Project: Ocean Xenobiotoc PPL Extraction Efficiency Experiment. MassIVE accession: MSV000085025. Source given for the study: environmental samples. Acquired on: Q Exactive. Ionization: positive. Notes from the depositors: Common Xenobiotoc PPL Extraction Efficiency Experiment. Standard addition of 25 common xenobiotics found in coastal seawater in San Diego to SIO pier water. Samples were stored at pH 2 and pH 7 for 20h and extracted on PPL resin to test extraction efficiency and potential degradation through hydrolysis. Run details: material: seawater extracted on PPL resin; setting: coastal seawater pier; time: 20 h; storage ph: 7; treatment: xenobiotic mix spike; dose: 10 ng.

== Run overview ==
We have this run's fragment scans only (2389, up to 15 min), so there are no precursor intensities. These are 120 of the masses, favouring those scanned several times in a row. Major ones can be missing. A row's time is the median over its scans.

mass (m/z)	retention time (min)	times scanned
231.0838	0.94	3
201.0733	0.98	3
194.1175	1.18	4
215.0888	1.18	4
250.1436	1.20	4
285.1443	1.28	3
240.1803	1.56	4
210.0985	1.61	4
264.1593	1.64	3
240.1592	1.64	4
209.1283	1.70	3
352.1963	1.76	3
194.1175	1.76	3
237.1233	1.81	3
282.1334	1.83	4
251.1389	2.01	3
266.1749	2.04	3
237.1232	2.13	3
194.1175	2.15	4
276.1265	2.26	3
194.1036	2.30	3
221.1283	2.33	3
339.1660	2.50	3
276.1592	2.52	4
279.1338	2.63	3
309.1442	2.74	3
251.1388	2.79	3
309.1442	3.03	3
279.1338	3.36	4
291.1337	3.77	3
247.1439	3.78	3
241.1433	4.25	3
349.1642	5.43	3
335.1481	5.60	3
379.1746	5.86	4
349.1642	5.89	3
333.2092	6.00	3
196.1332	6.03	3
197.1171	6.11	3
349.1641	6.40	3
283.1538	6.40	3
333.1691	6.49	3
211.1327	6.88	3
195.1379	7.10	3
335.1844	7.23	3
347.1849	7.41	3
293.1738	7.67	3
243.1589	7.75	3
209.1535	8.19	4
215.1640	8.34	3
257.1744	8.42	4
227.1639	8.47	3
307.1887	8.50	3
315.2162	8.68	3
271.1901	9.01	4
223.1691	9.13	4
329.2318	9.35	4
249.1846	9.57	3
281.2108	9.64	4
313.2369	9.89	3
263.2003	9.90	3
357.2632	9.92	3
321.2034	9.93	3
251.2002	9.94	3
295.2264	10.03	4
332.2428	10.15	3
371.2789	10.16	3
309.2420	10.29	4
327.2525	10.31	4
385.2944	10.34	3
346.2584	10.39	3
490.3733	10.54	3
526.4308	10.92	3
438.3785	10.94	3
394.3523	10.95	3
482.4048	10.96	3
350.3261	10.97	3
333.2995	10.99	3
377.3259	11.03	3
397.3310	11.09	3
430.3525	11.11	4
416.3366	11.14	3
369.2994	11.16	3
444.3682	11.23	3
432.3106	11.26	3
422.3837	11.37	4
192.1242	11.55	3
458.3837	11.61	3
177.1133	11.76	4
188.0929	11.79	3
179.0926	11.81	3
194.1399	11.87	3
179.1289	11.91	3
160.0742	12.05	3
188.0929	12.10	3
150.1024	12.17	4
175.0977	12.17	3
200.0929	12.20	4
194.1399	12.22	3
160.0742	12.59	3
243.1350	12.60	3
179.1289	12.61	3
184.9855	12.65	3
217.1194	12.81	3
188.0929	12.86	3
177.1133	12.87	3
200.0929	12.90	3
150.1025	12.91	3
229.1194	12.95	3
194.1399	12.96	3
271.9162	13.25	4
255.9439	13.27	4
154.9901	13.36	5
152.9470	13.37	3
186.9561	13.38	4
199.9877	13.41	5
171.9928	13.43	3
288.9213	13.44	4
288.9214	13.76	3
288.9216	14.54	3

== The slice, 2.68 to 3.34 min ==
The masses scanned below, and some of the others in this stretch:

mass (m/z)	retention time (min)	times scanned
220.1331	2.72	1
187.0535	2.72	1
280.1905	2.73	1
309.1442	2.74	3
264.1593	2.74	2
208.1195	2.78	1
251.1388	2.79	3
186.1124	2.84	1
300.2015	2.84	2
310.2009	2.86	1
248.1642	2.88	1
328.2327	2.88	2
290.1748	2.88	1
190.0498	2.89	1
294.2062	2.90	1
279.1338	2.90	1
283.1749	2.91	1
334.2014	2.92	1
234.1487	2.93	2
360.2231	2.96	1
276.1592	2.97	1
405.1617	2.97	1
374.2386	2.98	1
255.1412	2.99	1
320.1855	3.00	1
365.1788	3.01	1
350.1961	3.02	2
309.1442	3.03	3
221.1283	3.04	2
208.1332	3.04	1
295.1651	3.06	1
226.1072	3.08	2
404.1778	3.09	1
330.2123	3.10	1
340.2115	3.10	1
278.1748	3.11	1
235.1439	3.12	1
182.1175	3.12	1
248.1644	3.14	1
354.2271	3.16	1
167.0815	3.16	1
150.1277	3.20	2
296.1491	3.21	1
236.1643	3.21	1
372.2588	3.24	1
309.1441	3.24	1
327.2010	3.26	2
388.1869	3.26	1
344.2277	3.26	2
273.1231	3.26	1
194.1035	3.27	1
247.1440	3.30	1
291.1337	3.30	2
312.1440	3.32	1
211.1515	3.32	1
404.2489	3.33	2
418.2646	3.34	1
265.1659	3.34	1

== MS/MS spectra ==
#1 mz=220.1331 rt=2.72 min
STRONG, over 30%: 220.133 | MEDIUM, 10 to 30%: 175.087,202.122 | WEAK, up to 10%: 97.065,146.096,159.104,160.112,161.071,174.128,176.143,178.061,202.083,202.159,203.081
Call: C13H18NO2+; most likely C13H17NO2 as [M+H]+. No structure assigned.

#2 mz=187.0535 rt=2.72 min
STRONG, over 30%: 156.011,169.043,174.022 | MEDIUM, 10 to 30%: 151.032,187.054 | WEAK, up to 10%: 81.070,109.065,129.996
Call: C7H11N2O2S+; most likely C7H10N2O2S as [M+H]+. No structure assigned. Likely class: Azoles.
Structure candidates for C7H10N2O2S [M+H]+, most likely first: 2-(1-hydroxyethyl)-N-methyl-1,3-thiazole-4-carboxamide, CNC(=O)c1csc(C(C)O)n1: 47%; not listed: 53%
Peaks: 187.054: C7H11N2O2S+ precursor; 169.043: C7H9N2OS+ (loss of H2O); 156.011: C6H6NO2S+ (loss of CH5N); 151.032: C7H7N2S+ (loss of 2 H2O); 129.996: C4H4NO2S+ (loss of C3H7N); 109.065: C7H9O+ (loss of H2N2OS); 81.070: C6H9+

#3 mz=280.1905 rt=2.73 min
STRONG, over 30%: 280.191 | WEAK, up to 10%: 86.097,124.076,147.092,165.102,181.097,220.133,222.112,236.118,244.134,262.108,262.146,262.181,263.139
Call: Composition C16H26NO3+; not identified further. A better scan would help confirm this.

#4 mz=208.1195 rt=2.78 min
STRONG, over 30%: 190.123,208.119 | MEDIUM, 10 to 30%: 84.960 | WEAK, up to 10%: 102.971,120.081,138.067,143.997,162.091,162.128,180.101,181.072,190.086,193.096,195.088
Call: Tentative composition C9H14N5O+. This spectrum alone may not be enough to confirm it.

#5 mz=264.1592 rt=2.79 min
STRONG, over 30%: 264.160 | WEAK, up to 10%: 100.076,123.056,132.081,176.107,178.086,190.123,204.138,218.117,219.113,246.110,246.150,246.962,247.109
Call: C15H22NO3+; most likely C15H21NO3 as [M+H]+. No structure assigned.
Peaks: 264.160: C15H22NO3+ precursor; 246.150: C15H20NO2+ (loss of H2O); 204.138: C13H18NO+ (loss of C2H4O2); 190.123: C12H16NO+ (loss of C3H6O2); 178.086: C10H12NO2+ (loss of C5H10O); 176.107: C11H14NO+ (loss of C4H8O2); 132.081: C9H10N+; 100.076: C5H10NO+

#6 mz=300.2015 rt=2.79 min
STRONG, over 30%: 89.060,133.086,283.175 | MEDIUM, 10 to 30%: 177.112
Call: Best structure, with high confidence: Hexaethylene glycol, OCCOCCOCCOCCOCCOCCO (C12H26O7, [M+NH4]+). Likely class: Organooxygen compounds.
Structure candidates for C12H26O7 [M+NH4]+, most likely first: Hexaethylene glycol, OCCOCCOCCOCCOCCOCCO: 95%; not listed: 5%
Peaks: 283.175: C12H27O7+ (loss of NH3); 89.060: C4H9O2+ from *CCOCCO

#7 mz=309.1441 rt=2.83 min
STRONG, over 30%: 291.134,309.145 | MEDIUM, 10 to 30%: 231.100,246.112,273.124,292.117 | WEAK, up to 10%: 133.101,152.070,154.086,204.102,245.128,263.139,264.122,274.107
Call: Composition C15H21N2O5+; not identified further.
Peaks: 309.145: C15H21N2O5+ precursor; 291.134: C15H19N2O4+ (loss of H2O); 273.124: C15H17N2O3+ (loss of 2 H2O); 263.139: C14H19N2O3+ (loss of CH2O2); 246.112: C14H16NO3+ (loss of CH5NO2); 245.128: C14H17N2O2+ (loss of CH2O2 + H2O); 204.102: C12H14NO2+; 154.086: C8H12NO2+; 152.070: C8H10NO2+

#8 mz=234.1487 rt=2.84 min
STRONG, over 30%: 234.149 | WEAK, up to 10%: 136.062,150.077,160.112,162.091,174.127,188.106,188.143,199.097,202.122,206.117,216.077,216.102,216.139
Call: Tentative composition C14H20NO2+.

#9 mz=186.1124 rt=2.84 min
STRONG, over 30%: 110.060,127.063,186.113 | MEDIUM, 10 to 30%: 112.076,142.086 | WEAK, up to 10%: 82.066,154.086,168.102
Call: Composition C9H16NO3+; not identified further.
Peaks: 186.113: C9H16NO3+ precursor; 168.102: C9H14NO2+ (loss of H2O); 154.086: C8H12NO2+ (loss of CH4O); 142.086: C7H12NO2+ (loss of C2H4O); 112.076: C6H10NO+ (loss of C3H6O2); 110.060: C6H8NO+ (loss of C3H8O2); 82.066: C5H8N+

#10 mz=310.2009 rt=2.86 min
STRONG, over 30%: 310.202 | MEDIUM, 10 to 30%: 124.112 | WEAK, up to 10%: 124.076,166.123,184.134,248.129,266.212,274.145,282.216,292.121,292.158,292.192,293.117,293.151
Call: Tentative composition C17H28NO4+.
Peaks: 310.202: C17H28NO4+ precursor; 292.192: C17H26NO3+ (loss of H2O); 266.212: C16H28NO2+ (loss of CO2); 248.129: C14H18NO3+; 184.134: C10H18NO2+; 166.123: C10H16NO+; 124.112: C8H14N+; 124.076: C7H10NO+

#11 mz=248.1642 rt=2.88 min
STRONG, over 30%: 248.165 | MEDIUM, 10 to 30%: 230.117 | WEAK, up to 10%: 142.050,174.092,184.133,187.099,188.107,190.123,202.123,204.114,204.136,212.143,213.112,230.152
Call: Tentative composition C15H22NO2+.

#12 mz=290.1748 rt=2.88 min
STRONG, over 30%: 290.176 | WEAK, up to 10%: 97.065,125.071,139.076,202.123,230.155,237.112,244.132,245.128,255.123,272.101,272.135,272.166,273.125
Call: Composition C17H24NO3+; not identified further.
Peaks: 290.176: C17H24NO3+ precursor; 272.166: C17H22NO2+ (loss of H2O); 230.155: C15H20NO+ (loss of C2H4O2); 202.123: C13H16NO+ (loss of C4H8O2); 139.076: C8H11O2+; 97.065: C6H9O+

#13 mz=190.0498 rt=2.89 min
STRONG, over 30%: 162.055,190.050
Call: [M+H]+ of C10H7NO3; best candidate, uncertain: Kynurenic acid, O=C(O)c1cc(=O)c2ccccc2[nH]1.
Structure candidates for C10H7NO3 [M+H]+, most likely first: Kynurenic acid, O=C(O)c1cc(=O)c2ccccc2[nH]1: 62%; 8-hydroxy-2-quinolinecarboxylic acid, O=C(O)c1ccc2cccc(O)c2n1: 6%; not listed: 32%
Peaks: 190.050: C10H8NO3+ precursor; 162.055: C9H8NO2+ (loss of CO)

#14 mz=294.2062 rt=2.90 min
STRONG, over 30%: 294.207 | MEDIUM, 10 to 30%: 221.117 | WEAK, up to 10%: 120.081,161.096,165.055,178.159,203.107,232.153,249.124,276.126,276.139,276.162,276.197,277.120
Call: C17H28NO3+; most likely C17H27NO3 as [M+H]+. No structure assigned.
Structure candidates for C17H27NO3 [M+H]+, most likely first: dopamine-C9:0, CCCCCCCCC(=O)NCCc1ccc(O)c(O)c1: 21%; not listed: 79%
Peaks: 294.207: C17H28NO3+ precursor; 276.197: C17H26NO2+ (loss of H2O); 221.117: C13H17O3+ (loss of C4H11N); 178.159: C12H20N+; 165.055: C9H9O3+; 161.096: C11H13O+; 120.081: C8H10N+

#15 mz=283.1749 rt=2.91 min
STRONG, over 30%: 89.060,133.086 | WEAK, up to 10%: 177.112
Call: Elutes with scan 6, and together they fit one molecule, C12H26O7, as [M+NH4]+ there and [M+H]+ here. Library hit: Hexaethylene glycol; C12H26O7; [M+H]+; OCCOCCOCCOCCOCCOCCO. Isomers are not excluded. Compound class: Organic oxygen compounds > Organooxygen compounds.
Peaks: 177.112: C8H17O4+ from *CCOCCOCCOCCO; 89.060: C4H9O2+ from *CCOCCO

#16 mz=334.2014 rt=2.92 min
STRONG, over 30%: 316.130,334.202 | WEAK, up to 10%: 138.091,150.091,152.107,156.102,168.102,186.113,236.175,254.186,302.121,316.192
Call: Small ions: 156.102 C8H14NO2+, 152.107 C9H14NO+, 150.091 C9H12NO+, 138.091 C8H12NO+.

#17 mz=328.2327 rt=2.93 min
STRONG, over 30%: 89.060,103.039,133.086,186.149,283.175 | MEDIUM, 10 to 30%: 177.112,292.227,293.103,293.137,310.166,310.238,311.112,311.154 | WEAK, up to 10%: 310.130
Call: C14H34NO7+; most likely C14H30O7 as [M+NH4]+. No structure assigned. Likely class: Organooxygen compounds. A better scan would help confirm this.
Peaks: 283.175: C12H27O7+ (loss of C2H7N); 177.112: C8H17O4+; 103.039: C4H7O3+; 89.060: C4H9O2+

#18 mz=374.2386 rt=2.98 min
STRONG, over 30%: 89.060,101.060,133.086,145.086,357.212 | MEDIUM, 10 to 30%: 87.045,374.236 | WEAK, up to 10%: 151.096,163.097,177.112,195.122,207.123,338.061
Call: C15H36NO9+; most likely C15H32O9 as [M+NH4]+. No structure assigned. Likely class: Glycerolipids.
Structure candidates for C15H32O9 [M+NH4]+, most likely first: 1,3-bis[2-[2-(2-hydroxyethoxy)ethoxy]ethoxy]propan-2-ol, OCCOCCOCCOCC(O)COCCOCCOCCO: 32%; OCCOCCOCC(COCCOCCO)OCCOCCO: 7%; OCCOCCOCCOCCOCCOCCOCC(O)CO: 4%; not listed: 57%
Peaks: 374.236: C15H36NO9+ precursor; 357.212: C15H33O9+ (loss of NH3); 195.122: C8H19O5+; 177.112: C8H17O4+; 163.097: C7H15O4+; 151.096: C6H15O4+; 145.086: C7H13O3+; 101.060: C5H9O2+; 89.060: C4H9O2+; 87.045: C4H7O2+

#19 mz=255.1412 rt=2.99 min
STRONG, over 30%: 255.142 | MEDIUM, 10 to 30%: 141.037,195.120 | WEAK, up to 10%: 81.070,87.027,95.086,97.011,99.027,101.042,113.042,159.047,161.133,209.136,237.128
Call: Composition C14H23O2S+; not identified further.
Peaks: 255.142: C14H23O2S+ precursor; 209.136: C13H21S+ (loss of CH2O2); 195.120: C12H19S+ (loss of C2H4O2); 161.133: C12H17+ (loss of C2H6O2S); 159.047: C7H11O2S+ (loss of C7H12); 141.037: C7H9OS+; 113.042: C6H9S+; 101.042: C5H9S+; 99.027: C5H7S+; 97.011: C5H5S+; 95.086: C7H11+; 87.027: C4H7S+; 81.070: C6H9+

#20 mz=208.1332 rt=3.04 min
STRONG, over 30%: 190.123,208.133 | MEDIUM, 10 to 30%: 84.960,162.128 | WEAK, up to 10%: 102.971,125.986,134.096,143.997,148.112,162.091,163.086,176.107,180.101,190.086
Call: Composition C12H18NO2+; not identified further.
Peaks: 208.133: C12H18NO2+ precursor; 190.123: C12H16NO+ (loss of H2O); 180.101: C10H14NO2+ (loss of C2H4); 176.107: C11H14NO+ (loss of CH4O); 162.128: C11H16N+ (loss of CH2O2); 162.091: C10H12NO+ (loss of C2H6O); 148.112: C10H14N+ (loss of C2H4O2); 134.096: C9H12N+ (loss of C3H6O2)

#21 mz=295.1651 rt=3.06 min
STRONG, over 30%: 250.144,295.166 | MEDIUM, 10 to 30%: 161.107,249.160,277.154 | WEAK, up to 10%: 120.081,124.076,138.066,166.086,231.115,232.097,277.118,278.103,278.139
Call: Composition C15H23N2O4+; not identified further.
Peaks: 295.166: C15H23N2O4+ precursor; 278.139: C15H20NO4+ (loss of NH3); 250.144: C14H20NO3+ (loss of CH3NO); 249.160: C14H21N2O2+ (loss of CH2O2); 232.097: C13H14NO3+; 166.086: C9H12NO2+; 161.107: C10H13N2+; 124.076: C7H10NO+; 120.081: C8H10N+

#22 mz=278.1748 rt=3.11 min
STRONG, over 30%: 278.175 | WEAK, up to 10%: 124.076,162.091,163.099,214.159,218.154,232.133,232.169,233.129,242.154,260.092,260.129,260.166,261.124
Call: Composition C16H24NO3+; not identified further.
Peaks: 278.175: C16H24NO3+ precursor; 242.154: C16H20NO+ (loss of 2 H2O); 232.169: C15H22NO+ (loss of CH2O2); 232.133: C14H18NO2+ (loss of C2H6O); 218.154: C14H20NO+ (loss of C2H4O2); 214.159: C15H20N+ (loss of CH2O2 + H2O); 163.099: C10H13NO+•; 162.091: C10H12NO+; 124.076: C7H10NO+

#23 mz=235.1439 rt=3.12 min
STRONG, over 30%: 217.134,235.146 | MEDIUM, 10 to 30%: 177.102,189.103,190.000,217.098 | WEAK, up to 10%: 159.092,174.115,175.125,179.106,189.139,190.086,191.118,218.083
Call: Composition C13H19N2O2+; not identified further.
Peaks: 235.146: C13H19N2O2+ precursor; 217.134: C13H17N2O+ (loss of H2O); 191.118: C11H15N2O+ (loss of C2H4O); 190.086: C11H12NO2+ (loss of C2H7N); 189.139: C12H17N2+ (loss of CH2O2); 189.103: C11H13N2O+ (loss of C2H6O); 177.102: C10H13N2O+ (loss of C3H6O); 159.092: C10H11N2+ (loss of C3H8O2)

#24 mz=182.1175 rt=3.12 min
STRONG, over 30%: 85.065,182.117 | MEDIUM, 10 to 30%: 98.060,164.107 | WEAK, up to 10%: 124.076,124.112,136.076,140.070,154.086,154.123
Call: Composition C10H16NO2+; not identified further.
Peaks: 182.117: C10H16NO2+ precursor; 164.107: C10H14NO+ (loss of H2O); 154.123: C9H16NO+ (loss of CO); 154.086: C8H12NO2+ (loss of C2H4); 140.070: C7H10NO2+ (loss of C3H6); 136.076: C8H10NO+ (loss of C2H6O); 124.112: C8H14N+ (loss of C2H2O2); 124.076: C7H10NO+ (loss of C3H6O); 98.060: C5H8NO+ (loss of C5H8O); 85.065: C5H9O+ (loss of C5H7NO)

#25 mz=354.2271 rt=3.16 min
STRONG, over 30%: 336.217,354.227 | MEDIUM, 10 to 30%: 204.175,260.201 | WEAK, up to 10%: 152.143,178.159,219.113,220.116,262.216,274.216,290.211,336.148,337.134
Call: C19H32NO5+; most likely C19H31NO5 as [M+H]+. No structure assigned.
Peaks: 354.227: C19H32NO5+ precursor; 336.217: C19H30NO4+ (loss of H2O); 262.216: C17H28NO+ (loss of C2H4O4); 260.201: C17H26NO+ (loss of C2H6O4); 204.175: C14H22N+; 178.159: C12H20N+; 152.143: C10H18N+

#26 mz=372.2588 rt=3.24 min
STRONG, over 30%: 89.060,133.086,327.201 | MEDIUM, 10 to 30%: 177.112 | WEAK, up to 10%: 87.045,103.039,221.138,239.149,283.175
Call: C16H38NO8+; most likely C16H34O8 as [M+NH4]+. No structure assigned. Likely class: Organooxygen compounds.
Structure candidates for C16H34O8 [M+NH4]+, most likely first: CCOCCOCCOCCOCCOCCOCCOCCO: 20%; not listed: 80%
Peaks: 327.201: C14H31O8+ (loss of C2H7N); 283.175: C12H27O7+ (loss of C4H11NO); 239.149: C10H23O6+; 177.112: C8H17O4+; 103.039: C4H7O3+; 89.060: C4H9O2+; 87.045: C4H7O2+

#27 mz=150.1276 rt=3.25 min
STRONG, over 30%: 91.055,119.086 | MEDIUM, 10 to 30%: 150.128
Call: Composition C10H16N+; not identified further. Likely class: Benzene and substituted derivatives.
Peaks: 150.128: C10H16N+ precursor; 119.086: C9H11+ (loss of CH5N); 91.055: C7H7+ (loss of C3H9N)

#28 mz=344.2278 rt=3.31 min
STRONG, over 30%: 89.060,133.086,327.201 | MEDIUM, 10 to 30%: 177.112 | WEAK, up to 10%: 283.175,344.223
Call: Best structure, with high confidence: heptaethylene glycol, OCCOCCOCCOCCOCCOCCOCCO (C14H30O8, [M+NH4]+). Likely class: Organooxygen compounds.
Structure candidates for C14H30O8 [M+NH4]+, most likely first: heptaethylene glycol, OCCOCCOCCOCCOCCOCCOCCO: 96%; not listed: 4%
Peaks: 327.201: C14H31O8+ (loss of NH3); 283.175: C12H27O7+ from *OCCOCCOCCOCCOCCOCCO; 177.112: C8H17O4+ from *CCOCCOCCOCCO; 89.060: C4H9O2+ from *CCOCCO

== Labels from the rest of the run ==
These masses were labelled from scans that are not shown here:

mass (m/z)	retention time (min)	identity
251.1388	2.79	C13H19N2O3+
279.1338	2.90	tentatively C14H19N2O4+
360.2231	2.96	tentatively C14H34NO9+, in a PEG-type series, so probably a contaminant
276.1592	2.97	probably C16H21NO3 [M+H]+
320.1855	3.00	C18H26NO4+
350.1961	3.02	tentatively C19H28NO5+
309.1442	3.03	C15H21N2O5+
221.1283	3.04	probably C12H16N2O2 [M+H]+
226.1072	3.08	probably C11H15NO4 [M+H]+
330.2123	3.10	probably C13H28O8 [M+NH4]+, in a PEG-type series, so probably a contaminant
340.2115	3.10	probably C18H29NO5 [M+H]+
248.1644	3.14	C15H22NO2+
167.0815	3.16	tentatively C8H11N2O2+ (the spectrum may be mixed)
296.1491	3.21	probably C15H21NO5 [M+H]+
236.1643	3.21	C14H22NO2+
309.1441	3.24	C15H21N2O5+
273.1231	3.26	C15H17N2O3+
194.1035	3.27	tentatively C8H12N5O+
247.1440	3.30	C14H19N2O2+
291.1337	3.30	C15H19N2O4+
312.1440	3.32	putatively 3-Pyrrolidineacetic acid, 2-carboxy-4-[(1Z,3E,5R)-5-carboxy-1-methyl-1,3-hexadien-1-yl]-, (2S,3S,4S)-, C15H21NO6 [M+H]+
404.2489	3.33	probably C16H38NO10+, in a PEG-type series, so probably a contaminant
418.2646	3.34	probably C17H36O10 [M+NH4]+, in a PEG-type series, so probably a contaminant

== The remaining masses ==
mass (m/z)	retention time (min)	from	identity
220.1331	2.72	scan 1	probably C13H17NO2 [M+H]+
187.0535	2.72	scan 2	probably C7H10N2O2S [M+H]+
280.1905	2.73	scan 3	probably C16H26NO3+
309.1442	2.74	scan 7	C15H21N2O5+
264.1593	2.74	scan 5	probably C15H21NO3 [M+H]+
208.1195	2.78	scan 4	tentatively C9H14N5O+
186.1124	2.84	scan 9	C9H16NO3+
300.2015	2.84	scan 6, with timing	probably [M+NH4]+ of the molecule that gives 283.1749 (putatively Hexaethylene glycol), usually a lab contaminant
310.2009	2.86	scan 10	tentatively C17H28NO4+
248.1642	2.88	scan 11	tentatively C15H22NO2+
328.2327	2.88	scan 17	probably C14H30O7 [M+NH4]+, in a PEG-type series, so probably a contaminant
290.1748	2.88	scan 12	C17H24NO3+
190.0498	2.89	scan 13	tentatively Kynurenic acid, C10H7NO3 [M+H]+
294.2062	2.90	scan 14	probably C17H27NO3 [M+H]+
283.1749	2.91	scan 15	putatively Hexaethylene glycol, C12H26O7 [M+H]+, usually a lab contaminant
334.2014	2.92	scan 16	no label
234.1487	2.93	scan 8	tentatively C14H20NO2+
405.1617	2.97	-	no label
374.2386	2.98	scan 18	probably C15H32O9 [M+NH4]+, in a PEG-type series, so probably a contaminant
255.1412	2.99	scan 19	C14H23O2S+
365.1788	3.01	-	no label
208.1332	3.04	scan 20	C12H18NO2+
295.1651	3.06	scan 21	C15H23N2O4+
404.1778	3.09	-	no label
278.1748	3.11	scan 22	C16H24NO3+
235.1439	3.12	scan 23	C13H19N2O2+
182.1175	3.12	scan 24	C10H16NO2+
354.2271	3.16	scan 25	probably C19H31NO5 [M+H]+
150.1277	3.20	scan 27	C10H16N+
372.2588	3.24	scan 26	probably C16H34O8 [M+NH4]+, in a PEG-type series, so probably a contaminant
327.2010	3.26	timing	probably [M+H]+ of the molecule that gives 344.2277 (heptaethylene glycol), usually a lab contaminant
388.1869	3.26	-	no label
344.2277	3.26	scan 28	heptaethylene glycol, C14H30O8 [M+NH4]+, usually a lab contaminant
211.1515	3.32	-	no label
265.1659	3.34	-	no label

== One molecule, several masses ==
- At 2.91 min, 2 masses probably come from one molecule, putatively Hexaethylene glycol (C12H26O7), usually a lab contaminant: 283.1749 [M+H]+ and 300.2015 [M+NH4]+.
- At 3.26 min, 2 masses probably come from one molecule, heptaethylene glycol (C14H30O8), usually a lab contaminant: 344.2277 [M+NH4]+ and 327.2010 [M+H]+.